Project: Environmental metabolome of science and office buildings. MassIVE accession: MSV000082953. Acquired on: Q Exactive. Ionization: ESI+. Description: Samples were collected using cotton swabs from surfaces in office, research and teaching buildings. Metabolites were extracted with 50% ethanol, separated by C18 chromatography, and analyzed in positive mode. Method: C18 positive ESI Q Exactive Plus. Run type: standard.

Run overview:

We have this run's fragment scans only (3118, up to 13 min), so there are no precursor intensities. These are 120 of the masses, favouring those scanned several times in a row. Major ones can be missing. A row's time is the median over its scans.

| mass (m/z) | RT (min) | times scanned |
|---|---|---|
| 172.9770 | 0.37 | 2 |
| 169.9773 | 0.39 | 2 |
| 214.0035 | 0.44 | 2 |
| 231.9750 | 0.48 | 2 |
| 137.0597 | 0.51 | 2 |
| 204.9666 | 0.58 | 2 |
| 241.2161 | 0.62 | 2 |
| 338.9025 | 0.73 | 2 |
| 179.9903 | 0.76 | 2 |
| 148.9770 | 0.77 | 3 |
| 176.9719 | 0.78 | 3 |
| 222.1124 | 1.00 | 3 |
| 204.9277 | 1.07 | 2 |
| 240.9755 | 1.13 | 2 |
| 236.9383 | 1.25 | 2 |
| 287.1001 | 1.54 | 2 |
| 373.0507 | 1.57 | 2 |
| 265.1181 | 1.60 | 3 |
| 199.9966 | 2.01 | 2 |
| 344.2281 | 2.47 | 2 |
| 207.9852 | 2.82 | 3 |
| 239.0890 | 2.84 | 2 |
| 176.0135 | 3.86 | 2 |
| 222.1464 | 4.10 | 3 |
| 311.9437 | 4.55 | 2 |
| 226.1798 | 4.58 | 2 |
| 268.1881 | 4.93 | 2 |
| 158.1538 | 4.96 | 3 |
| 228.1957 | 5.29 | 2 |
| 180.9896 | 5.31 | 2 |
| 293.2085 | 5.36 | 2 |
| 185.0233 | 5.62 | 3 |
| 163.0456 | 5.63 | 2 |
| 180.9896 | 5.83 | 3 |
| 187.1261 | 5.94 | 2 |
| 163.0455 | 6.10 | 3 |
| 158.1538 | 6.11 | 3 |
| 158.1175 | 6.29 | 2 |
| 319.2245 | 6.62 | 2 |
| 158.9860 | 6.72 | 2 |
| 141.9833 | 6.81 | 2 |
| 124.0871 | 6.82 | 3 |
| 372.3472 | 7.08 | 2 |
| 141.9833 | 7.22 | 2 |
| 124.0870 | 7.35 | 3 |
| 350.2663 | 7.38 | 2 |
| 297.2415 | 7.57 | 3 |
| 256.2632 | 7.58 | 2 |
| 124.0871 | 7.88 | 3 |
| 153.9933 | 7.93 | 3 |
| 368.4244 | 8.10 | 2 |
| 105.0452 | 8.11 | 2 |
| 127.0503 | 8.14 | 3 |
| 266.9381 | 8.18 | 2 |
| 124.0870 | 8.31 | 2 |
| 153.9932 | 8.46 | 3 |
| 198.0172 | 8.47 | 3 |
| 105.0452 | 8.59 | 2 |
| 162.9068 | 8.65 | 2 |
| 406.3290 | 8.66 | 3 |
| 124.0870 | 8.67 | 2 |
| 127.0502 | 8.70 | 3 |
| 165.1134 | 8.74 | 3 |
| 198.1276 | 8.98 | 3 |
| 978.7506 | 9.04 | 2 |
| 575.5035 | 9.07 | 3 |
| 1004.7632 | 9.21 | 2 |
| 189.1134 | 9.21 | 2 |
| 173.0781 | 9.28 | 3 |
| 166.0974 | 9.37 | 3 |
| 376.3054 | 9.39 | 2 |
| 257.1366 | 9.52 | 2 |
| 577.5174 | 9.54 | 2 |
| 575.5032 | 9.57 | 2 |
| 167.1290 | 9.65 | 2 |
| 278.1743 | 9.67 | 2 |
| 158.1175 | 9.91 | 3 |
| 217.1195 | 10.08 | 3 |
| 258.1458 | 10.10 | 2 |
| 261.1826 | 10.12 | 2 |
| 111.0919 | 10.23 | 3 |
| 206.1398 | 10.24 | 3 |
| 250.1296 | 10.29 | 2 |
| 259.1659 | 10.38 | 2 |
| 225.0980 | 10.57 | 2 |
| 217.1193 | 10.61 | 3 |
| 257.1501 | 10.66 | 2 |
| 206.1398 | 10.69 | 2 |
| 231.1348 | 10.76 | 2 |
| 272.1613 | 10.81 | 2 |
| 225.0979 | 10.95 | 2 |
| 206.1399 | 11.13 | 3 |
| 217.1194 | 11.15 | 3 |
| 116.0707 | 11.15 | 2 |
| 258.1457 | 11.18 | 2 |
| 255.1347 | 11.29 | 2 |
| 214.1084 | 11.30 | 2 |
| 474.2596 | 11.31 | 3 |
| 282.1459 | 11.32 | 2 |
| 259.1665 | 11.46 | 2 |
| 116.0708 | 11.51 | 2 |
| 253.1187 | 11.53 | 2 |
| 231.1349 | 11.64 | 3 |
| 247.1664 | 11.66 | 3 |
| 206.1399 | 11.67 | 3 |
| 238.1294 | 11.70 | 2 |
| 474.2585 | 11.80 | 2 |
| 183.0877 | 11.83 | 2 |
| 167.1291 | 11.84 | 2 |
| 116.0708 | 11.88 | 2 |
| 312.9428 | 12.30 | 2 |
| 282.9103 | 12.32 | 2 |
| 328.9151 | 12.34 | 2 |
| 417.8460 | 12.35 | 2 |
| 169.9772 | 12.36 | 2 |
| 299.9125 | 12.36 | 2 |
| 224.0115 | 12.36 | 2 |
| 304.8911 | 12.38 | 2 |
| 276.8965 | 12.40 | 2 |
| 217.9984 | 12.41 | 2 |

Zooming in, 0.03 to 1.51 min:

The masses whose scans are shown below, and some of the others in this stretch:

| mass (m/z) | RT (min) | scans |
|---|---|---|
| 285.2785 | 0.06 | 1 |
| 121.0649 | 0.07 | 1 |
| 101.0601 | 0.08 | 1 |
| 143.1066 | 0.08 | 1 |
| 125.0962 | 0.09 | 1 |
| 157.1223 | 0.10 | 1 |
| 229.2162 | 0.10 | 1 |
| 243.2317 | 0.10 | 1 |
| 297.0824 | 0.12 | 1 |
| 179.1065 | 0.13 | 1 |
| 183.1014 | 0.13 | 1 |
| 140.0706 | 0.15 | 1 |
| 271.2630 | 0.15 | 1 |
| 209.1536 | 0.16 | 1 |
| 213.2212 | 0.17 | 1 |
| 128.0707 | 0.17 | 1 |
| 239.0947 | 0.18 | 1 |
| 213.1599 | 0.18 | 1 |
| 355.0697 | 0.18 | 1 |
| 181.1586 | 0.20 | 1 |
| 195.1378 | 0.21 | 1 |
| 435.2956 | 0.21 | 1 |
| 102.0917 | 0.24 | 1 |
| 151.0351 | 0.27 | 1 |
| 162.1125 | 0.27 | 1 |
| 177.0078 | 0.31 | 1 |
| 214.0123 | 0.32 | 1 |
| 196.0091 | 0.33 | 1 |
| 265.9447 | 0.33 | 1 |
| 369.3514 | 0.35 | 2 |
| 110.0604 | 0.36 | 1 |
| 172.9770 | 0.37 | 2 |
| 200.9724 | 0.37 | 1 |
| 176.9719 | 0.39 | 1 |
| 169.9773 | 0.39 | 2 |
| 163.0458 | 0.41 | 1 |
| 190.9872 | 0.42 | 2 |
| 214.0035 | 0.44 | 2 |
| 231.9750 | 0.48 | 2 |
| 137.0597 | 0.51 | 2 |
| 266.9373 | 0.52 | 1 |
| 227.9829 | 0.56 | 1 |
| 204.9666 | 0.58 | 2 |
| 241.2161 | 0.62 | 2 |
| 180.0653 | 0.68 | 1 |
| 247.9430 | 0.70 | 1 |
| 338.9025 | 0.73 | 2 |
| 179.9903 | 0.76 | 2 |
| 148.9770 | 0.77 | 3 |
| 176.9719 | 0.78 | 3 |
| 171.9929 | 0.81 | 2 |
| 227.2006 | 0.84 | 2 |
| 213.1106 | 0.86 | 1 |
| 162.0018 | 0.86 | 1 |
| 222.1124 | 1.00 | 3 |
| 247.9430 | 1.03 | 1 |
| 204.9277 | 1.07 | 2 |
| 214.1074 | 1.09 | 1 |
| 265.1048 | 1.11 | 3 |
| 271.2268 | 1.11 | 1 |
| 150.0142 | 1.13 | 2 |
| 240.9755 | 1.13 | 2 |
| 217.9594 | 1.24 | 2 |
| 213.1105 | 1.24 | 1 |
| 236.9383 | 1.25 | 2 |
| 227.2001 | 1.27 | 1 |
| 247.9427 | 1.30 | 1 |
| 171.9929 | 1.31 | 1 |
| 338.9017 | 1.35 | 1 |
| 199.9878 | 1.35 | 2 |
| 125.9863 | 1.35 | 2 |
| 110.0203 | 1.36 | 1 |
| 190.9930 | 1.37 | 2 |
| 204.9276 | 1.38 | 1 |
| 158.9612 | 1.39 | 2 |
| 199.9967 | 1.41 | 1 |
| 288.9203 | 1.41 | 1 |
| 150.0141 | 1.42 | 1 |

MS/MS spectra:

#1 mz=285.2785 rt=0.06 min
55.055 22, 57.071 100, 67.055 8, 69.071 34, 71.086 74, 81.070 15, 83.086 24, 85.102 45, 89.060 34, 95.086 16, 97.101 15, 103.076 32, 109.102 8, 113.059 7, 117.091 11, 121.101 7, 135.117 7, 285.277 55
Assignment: Formula C18H36O2, ion [M+H]+. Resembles Methyl heptadecanoate (CCCCCCCCCCCCCCCCC(=O)OC) but not peak for peak; possibly an isomer. Shorthand FA 17:0 methyl ester. The spectrum does not place double bonds or branches. Belongs to Lipids and lipid-like molecules / Fatty Acyls.
Assigned peaks:
57.071 C4H9+
67.055 C5H7+
69.071 C5H9+
71.086 C5H11+
81.070 C6H9+
83.086 C6H11+
95.086 C7H11+
103.076 C5H11O2+
285.277 precursor

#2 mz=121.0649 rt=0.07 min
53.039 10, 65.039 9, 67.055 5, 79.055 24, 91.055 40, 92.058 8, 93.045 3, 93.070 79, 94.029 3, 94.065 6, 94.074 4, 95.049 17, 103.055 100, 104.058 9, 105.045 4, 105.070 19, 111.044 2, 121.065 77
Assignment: Composition C8H9O+; not identified further. Estimated probability 1.00. Class: Benzene and substituted derivatives.
Assigned peaks:
53.039 C4H5+
65.039 C5H5+
67.055 C5H7+
79.055 C6H7+
91.055 C7H7+
93.070 C7H9+
95.049 C6H7O+
103.055 C8H7+
121.065 precursor

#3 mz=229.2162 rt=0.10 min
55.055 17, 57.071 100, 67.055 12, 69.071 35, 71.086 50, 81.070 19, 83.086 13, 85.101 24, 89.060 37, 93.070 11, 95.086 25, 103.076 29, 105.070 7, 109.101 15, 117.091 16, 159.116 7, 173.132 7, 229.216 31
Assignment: Tentative: Myristic acid (C14H28O2, [M+H]+), CCCCCCCCCCCCCC(=O)O, or a close isomer. In shorthand, FA 14:0. Branching and double-bond position are not determined by this spectrum. (Lipids and lipid-like molecules > Fatty Acyls).
Assigned peaks:
55.055 C4H7+
57.071 C4H9+
69.071 C5H9+
71.086 C5H11+
81.070 C6H9+
83.086 C6H11+
85.101 C6H13+
95.086 C7H11+
103.076 C5H11O2+
229.216 precursor

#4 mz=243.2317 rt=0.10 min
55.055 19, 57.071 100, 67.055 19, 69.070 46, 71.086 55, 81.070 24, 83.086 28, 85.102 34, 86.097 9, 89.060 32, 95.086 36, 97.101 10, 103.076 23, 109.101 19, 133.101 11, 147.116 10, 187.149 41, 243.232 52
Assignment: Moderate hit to Pentadecanoic acid, CCCCCCCCCCCCCCC(=O)O; C15H30O2 as [M+H]+. The formula is firmer than the structure. Chain, branch and double-bond positions are not determined. Compound class: Lipids and lipid-like molecules > Fatty Acyls.
Assigned peaks:
55.055 C4H7+
57.071 C4H9+
67.055 C5H7+
69.070 C5H9+
71.086 C5H11+
81.070 C6H9+
83.086 C6H11+
85.102 C6H13+
95.086 C7H11+
97.101 C7H13+
103.076 C5H11O2+
243.232 precursor

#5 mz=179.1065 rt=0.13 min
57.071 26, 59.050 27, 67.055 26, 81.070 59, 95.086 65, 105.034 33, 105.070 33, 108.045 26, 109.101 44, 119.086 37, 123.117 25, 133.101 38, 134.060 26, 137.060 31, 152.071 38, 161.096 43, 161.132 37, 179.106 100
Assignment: Composition C11H15O2+; not identified further. Estimated probability 1.00.
Assigned peaks:
57.071 C4H9+
59.050 C3H7O+
67.055 C5H7+
81.070 C6H9+
95.086 C7H11+
105.034 C7H5O+
105.070 C8H9+
109.101 C8H13+
119.086 C9H11+
123.117 C9H15+
133.101 C10H13+
137.060 C8H9O2+
161.096 C11H13O+
179.106 precursor

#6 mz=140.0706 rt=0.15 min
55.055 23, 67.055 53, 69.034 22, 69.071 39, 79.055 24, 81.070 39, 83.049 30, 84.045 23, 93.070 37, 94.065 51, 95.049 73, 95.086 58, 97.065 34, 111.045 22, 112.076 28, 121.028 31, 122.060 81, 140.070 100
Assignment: Composition C7H10NO2+; not identified further. Estimated probability 0.99.
Assigned peaks:
55.055 C4H7+
67.055 C5H7+
69.034 C4H5O+
69.071 C5H9+
79.055 C6H7+
81.070 C6H9+
83.049 C5H7O+
84.045 C4H6NO+
94.065 C6H8N+
95.049 C6H7O+
97.065 C6H9O+
111.045 C6H7O2+
112.076 C6H10NO+
122.060 C7H8NO+
140.070 precursor

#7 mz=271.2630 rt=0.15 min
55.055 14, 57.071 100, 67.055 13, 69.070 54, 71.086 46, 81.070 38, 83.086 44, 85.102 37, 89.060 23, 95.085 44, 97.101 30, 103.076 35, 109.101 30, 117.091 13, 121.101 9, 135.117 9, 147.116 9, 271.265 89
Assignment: Small ions: 117.091 C6H13O2+, 103.076 C5H11O2+, 97.101 C7H13+, 89.060 C4H9O2+, 85.102 C6H13+, 83.086 C6H11+, 69.070 C5H9+, 67.055 C5H7+, 57.071 C4H9+, 55.055 C4H7+.

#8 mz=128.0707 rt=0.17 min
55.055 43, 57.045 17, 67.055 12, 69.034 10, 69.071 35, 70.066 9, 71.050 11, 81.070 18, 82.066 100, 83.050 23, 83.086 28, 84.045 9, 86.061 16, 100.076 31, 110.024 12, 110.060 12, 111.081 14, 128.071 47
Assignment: Composition C6H10NO2+; not identified further. Estimated probability 1.00.
Assigned peaks:
55.055 C4H7+
67.055 C5H7+
69.034 C4H5O+
69.071 C5H9+
70.066 C4H8N+
71.050 C4H7O+
82.066 C5H8N+
83.050 C5H7O+
84.045 C4H6NO+
86.061 C4H8NO+
100.076 C5H10NO+
110.060 C6H8NO+
128.071 precursor

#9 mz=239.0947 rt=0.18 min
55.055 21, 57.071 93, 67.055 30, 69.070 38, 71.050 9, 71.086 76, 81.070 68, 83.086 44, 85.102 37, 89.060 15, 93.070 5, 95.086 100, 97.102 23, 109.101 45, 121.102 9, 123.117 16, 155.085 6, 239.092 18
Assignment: Precursor ion composition C9H19O5S+; no structure assigned.
Assigned peaks:
55.055 C4H7+
57.071 C4H9+
67.055 C5H7+
69.070 C5H9+
71.050 C4H7O+
71.086 C5H11+
81.070 C6H9+
83.086 C6H11+
85.102 C6H13+
89.060 C4H9O2+
93.070 C7H9+
95.086 C7H11+
97.102 C7H13+
109.101 C8H13+
121.102 C9H13+
123.117 C9H15+

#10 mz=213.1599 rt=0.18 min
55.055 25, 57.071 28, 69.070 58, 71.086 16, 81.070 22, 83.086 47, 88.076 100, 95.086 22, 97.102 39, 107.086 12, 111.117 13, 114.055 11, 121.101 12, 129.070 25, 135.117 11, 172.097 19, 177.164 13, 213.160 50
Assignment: Likely formula C11H20N2O2 ([M+H]+, ion C11H21N2O2+). Estimated probability 0.93.
Assigned peaks:
55.055 C4H7+
57.071 C4H9+
69.070 C5H9+
71.086 C5H11+
81.070 C6H9+
83.086 C6H11+
88.076 C4H10NO+
95.086 C7H11+
97.102 C7H13+
107.086 C8H11+
111.117 C8H15+
114.055 C5H8NO2+
121.101 C9H13+
135.117 C10H15+
213.160 precursor
Chance of each structure for C11H20N2O2 [M+H]+:
N-cyclohexylmorpholine-4-carboxamide, O=C(NC1CCCCC1)N1CCOCC1 0.28
other 0.72

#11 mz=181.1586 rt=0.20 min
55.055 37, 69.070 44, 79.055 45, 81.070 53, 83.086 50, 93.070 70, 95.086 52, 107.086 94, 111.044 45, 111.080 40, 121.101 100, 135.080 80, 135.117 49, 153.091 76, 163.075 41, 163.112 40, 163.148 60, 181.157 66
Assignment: Precursor loses H2O to 163.148, C2H6O to 135.117. Small ions: 163.148 C12H19+, 135.117 C10H15+, 121.101 C9H13+, 111.080 C7H11O+, 107.086 C8H11+, 95.086 C7H11+, 93.070 C7H9+, 83.086 C6H11+, 81.070 C6H9+, 79.055 C6H7+, 69.070 C5H9+, 55.055 C4H7+.

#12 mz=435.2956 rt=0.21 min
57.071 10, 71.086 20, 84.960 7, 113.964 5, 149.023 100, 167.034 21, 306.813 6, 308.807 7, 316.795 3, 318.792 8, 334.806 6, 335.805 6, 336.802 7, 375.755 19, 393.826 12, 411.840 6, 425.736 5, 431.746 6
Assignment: Small ions: 71.086 C5H11+, 57.071 C4H9+.

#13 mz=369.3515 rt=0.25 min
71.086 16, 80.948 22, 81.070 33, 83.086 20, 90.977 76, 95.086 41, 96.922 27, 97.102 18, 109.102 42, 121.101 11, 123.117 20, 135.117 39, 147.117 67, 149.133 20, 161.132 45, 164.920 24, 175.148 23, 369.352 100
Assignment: Composition C27H45+; not identified further. Estimated probability 1.00. Class: Steroids and steroid derivatives.
Assigned peaks:
71.086 C5H11+
81.070 C6H9+
83.086 C6H11+
95.086 C7H11+
97.102 C7H13+
109.102 C8H13+
121.101 C9H13+
123.117 C9H15+
135.117 C10H15+
147.117 C11H15+
149.133 C11H17+
161.132 C12H17+
175.148 C13H19+
369.352 precursor

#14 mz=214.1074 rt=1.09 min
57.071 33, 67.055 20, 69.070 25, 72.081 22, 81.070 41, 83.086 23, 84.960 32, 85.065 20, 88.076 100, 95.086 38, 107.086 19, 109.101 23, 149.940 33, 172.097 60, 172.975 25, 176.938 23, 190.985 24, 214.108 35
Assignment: Composition C10H16NO4+; not identified further. Estimated probability 0.96.
Assigned peaks:
57.071 C4H9+
67.055 C5H7+
69.070 C5H9+
81.070 C6H9+
83.086 C6H11+
85.065 C5H9O+
95.086 C7H11+
107.086 C8H11+
109.101 C8H13+
172.097 C8H14NO3+
214.108 precursor

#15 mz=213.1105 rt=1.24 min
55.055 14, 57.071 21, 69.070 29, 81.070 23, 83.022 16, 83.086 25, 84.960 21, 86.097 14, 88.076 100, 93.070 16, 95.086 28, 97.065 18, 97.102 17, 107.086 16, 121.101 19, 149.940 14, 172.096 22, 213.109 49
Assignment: Small ions: 121.101 C9H13+, 107.086 C8H11+, 97.102 C7H13+, 93.070 C7H9+, 88.076 C4H10NO+, 83.086 C6H11+, 69.070 C5H9+, 55.055 C4H7+.

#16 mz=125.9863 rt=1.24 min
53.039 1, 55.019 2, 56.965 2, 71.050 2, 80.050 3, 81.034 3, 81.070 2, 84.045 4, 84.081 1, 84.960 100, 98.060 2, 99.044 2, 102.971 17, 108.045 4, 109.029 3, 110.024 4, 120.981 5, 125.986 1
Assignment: Reads as calcium adduct ion (CaC3H4NO2+). Estimated probability 0.65.

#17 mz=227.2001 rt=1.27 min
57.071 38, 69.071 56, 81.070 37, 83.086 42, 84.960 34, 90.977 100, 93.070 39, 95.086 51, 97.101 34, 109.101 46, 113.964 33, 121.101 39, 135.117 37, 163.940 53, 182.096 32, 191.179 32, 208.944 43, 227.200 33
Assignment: Precursor loses 2 H2O to 191.179. Small ions: 109.101 C8H13+, 97.101 C7H13+, 95.086 C7H11+, 83.086 C6H11+, 81.070 C6H9+, 69.071 C5H9+, 57.071 C4H9+.

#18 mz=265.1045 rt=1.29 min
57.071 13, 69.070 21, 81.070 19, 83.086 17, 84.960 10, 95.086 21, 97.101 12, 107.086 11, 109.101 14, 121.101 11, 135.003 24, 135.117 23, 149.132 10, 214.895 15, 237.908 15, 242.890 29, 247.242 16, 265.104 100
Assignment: Small ions: 135.117 C10H15+, 121.101 C9H13+, 109.101 C8H13+, 107.086 C8H11+, 97.101 C7H13+, 95.086 C7H11+, 83.086 C6H11+, 81.070 C6H9+, 69.070 C5H9+, 57.071 C4H9+.

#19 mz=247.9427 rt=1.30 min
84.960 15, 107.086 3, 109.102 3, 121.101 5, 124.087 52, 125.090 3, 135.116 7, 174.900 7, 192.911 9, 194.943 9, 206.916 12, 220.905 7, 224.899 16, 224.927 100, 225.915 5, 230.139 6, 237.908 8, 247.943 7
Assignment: Reads as inorganic or metal-containing ion. Estimated probability 0.80.

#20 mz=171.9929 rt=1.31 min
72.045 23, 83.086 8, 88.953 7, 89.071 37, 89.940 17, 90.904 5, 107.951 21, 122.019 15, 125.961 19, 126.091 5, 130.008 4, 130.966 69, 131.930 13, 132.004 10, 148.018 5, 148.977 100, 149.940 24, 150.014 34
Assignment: Reads as inorganic or metal-containing ion. Estimated probability 0.80.

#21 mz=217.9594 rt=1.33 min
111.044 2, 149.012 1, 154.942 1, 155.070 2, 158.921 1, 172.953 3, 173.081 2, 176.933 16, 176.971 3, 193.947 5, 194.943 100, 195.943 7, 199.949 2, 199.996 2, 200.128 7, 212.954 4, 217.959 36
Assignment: Reads as inorganic or metal-containing ion. Estimated probability 0.80.

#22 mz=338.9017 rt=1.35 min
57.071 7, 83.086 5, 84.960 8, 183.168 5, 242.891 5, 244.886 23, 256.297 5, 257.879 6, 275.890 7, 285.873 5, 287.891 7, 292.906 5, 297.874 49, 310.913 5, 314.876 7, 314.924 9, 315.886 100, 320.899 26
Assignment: Reads as inorganic or metal-containing ion. Estimated probability 0.80.

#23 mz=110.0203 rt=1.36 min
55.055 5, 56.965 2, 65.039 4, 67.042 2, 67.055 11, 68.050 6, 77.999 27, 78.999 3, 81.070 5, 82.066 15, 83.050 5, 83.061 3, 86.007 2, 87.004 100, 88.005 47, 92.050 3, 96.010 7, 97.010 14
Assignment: Reads as inorganic or metal-containing ion. Estimated probability 0.91.

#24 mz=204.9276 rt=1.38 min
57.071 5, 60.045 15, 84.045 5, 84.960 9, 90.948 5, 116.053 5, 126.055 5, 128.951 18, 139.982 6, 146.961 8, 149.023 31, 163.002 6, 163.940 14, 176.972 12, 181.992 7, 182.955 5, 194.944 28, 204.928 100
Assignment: Unknown.

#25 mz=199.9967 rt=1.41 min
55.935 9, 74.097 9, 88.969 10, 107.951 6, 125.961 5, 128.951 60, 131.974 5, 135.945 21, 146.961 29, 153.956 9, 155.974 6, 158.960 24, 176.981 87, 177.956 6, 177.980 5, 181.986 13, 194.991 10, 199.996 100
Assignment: Reads as inorganic or metal-containing ion. Estimated probability 0.80.

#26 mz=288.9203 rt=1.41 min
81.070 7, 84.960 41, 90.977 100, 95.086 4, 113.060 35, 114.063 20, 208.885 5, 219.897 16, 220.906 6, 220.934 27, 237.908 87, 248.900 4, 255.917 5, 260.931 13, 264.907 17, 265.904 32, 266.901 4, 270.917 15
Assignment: Reads as inorganic or metal-containing ion. Estimated probability 0.80.

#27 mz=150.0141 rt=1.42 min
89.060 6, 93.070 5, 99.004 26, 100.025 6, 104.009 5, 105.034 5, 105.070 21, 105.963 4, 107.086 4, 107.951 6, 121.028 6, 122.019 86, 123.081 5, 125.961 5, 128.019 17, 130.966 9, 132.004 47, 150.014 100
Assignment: Precursor loses H2O to 132.004, CO to 122.019.

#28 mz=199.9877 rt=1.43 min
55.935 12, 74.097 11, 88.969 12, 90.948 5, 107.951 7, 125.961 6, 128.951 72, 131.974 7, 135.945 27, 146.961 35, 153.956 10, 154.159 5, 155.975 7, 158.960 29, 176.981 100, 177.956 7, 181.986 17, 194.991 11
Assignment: Reads as inorganic or metal-containing ion. Estimated probability 0.80.

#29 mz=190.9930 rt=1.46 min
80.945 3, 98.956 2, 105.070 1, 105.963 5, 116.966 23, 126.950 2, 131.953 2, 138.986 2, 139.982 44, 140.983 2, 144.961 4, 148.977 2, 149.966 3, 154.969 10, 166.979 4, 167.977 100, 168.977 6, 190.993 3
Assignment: Reads as inorganic or metal-containing ion. Estimated probability 0.80.

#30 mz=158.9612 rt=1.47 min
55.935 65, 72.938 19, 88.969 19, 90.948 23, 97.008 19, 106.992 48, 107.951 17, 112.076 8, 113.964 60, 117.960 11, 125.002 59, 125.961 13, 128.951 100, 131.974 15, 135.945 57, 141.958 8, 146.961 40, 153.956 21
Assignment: Reads as inorganic or metal-containing ion. Estimated probability 0.80.

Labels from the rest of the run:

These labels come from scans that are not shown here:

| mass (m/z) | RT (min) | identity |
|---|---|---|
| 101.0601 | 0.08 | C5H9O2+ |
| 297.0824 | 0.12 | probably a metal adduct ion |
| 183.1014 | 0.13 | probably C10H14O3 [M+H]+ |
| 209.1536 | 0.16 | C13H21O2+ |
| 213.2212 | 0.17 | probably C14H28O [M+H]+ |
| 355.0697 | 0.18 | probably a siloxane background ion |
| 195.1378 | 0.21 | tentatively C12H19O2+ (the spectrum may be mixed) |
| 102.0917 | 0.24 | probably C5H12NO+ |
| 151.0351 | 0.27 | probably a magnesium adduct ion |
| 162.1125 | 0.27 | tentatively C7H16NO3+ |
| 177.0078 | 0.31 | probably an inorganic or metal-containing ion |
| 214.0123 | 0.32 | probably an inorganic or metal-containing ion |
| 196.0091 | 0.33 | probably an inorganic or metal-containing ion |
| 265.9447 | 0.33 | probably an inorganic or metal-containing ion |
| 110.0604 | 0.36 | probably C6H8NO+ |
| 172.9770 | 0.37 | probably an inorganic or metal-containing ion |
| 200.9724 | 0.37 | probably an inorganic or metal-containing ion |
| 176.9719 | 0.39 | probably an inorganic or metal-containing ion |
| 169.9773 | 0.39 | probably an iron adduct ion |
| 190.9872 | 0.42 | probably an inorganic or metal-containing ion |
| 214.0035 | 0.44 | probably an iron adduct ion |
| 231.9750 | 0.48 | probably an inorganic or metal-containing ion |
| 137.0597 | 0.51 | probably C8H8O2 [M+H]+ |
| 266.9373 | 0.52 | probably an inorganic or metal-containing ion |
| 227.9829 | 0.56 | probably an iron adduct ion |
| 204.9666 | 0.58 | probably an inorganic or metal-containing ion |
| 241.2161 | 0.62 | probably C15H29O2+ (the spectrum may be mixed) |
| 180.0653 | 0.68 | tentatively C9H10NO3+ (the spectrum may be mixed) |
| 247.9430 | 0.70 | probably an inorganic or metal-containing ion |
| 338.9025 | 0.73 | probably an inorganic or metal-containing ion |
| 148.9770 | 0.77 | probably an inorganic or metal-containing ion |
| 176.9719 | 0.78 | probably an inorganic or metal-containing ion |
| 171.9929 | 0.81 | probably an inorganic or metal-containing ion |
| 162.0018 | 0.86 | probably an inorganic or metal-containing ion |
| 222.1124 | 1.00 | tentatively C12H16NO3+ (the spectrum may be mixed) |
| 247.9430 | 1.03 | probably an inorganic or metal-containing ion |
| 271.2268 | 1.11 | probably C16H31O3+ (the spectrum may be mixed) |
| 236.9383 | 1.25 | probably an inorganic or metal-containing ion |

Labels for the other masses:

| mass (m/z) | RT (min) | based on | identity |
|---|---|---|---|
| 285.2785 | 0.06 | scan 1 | tentatively Methyl heptadecanoate or an isomer, C18H36O2 [M+H]+, often an added standard |
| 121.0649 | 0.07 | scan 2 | C8H9O+ |
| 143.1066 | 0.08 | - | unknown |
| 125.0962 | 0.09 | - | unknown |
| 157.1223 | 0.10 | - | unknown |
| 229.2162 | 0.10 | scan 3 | tentatively Myristic acid or an isomer, C14H28O2 [M+H]+ |
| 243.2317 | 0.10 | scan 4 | tentatively Pentadecanoic acid or an isomer, C15H30O2 [M+H]+ |
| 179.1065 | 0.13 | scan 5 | C11H15O2+ |
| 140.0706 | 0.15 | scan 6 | C7H10NO2+ |
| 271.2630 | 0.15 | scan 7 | unknown |
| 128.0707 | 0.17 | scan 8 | C6H10NO2+ |
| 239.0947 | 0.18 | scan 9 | C9H19O5S+ |
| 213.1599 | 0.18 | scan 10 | probably C11H20N2O2 [M+H]+ |
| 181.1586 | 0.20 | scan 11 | unknown |
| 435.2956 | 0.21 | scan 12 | unknown |
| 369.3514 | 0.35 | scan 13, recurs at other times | C27H45+ (perhaps background, or a peak's tail) |
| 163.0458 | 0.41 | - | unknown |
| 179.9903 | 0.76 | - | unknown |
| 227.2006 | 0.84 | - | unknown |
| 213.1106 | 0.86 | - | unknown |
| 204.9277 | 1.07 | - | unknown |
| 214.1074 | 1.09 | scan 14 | C10H16NO4+ |
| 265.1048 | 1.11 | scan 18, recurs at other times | unknown (perhaps background, or a peak's tail) |
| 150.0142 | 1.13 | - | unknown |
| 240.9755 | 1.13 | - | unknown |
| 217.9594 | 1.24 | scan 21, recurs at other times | probably an inorganic or metal-containing ion (perhaps background, or a peak's tail) |
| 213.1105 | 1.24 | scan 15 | unknown |
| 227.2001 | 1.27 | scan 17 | unknown |
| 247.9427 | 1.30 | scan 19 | probably an inorganic or metal-containing ion |
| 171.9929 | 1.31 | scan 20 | probably an inorganic or metal-containing ion |
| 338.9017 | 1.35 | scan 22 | probably an inorganic or metal-containing ion |
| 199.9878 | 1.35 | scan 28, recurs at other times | probably an inorganic or metal-containing ion (perhaps background, or a peak's tail) |
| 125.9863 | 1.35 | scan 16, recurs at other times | probably a calcium adduct ion (perhaps background, or a peak's tail) |
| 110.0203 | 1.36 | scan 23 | probably an inorganic or metal-containing ion |
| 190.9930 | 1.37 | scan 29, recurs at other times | probably an inorganic or metal-containing ion (perhaps background, or a peak's tail) |
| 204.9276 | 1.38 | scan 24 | unknown |
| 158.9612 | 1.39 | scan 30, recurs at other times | probably an inorganic or metal-containing ion (perhaps background, or a peak's tail) |
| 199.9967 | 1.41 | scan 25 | probably an inorganic or metal-containing ion |
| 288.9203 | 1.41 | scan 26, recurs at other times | probably an inorganic or metal-containing ion (perhaps background, or a peak's tail) |
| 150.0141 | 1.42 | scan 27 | unknown |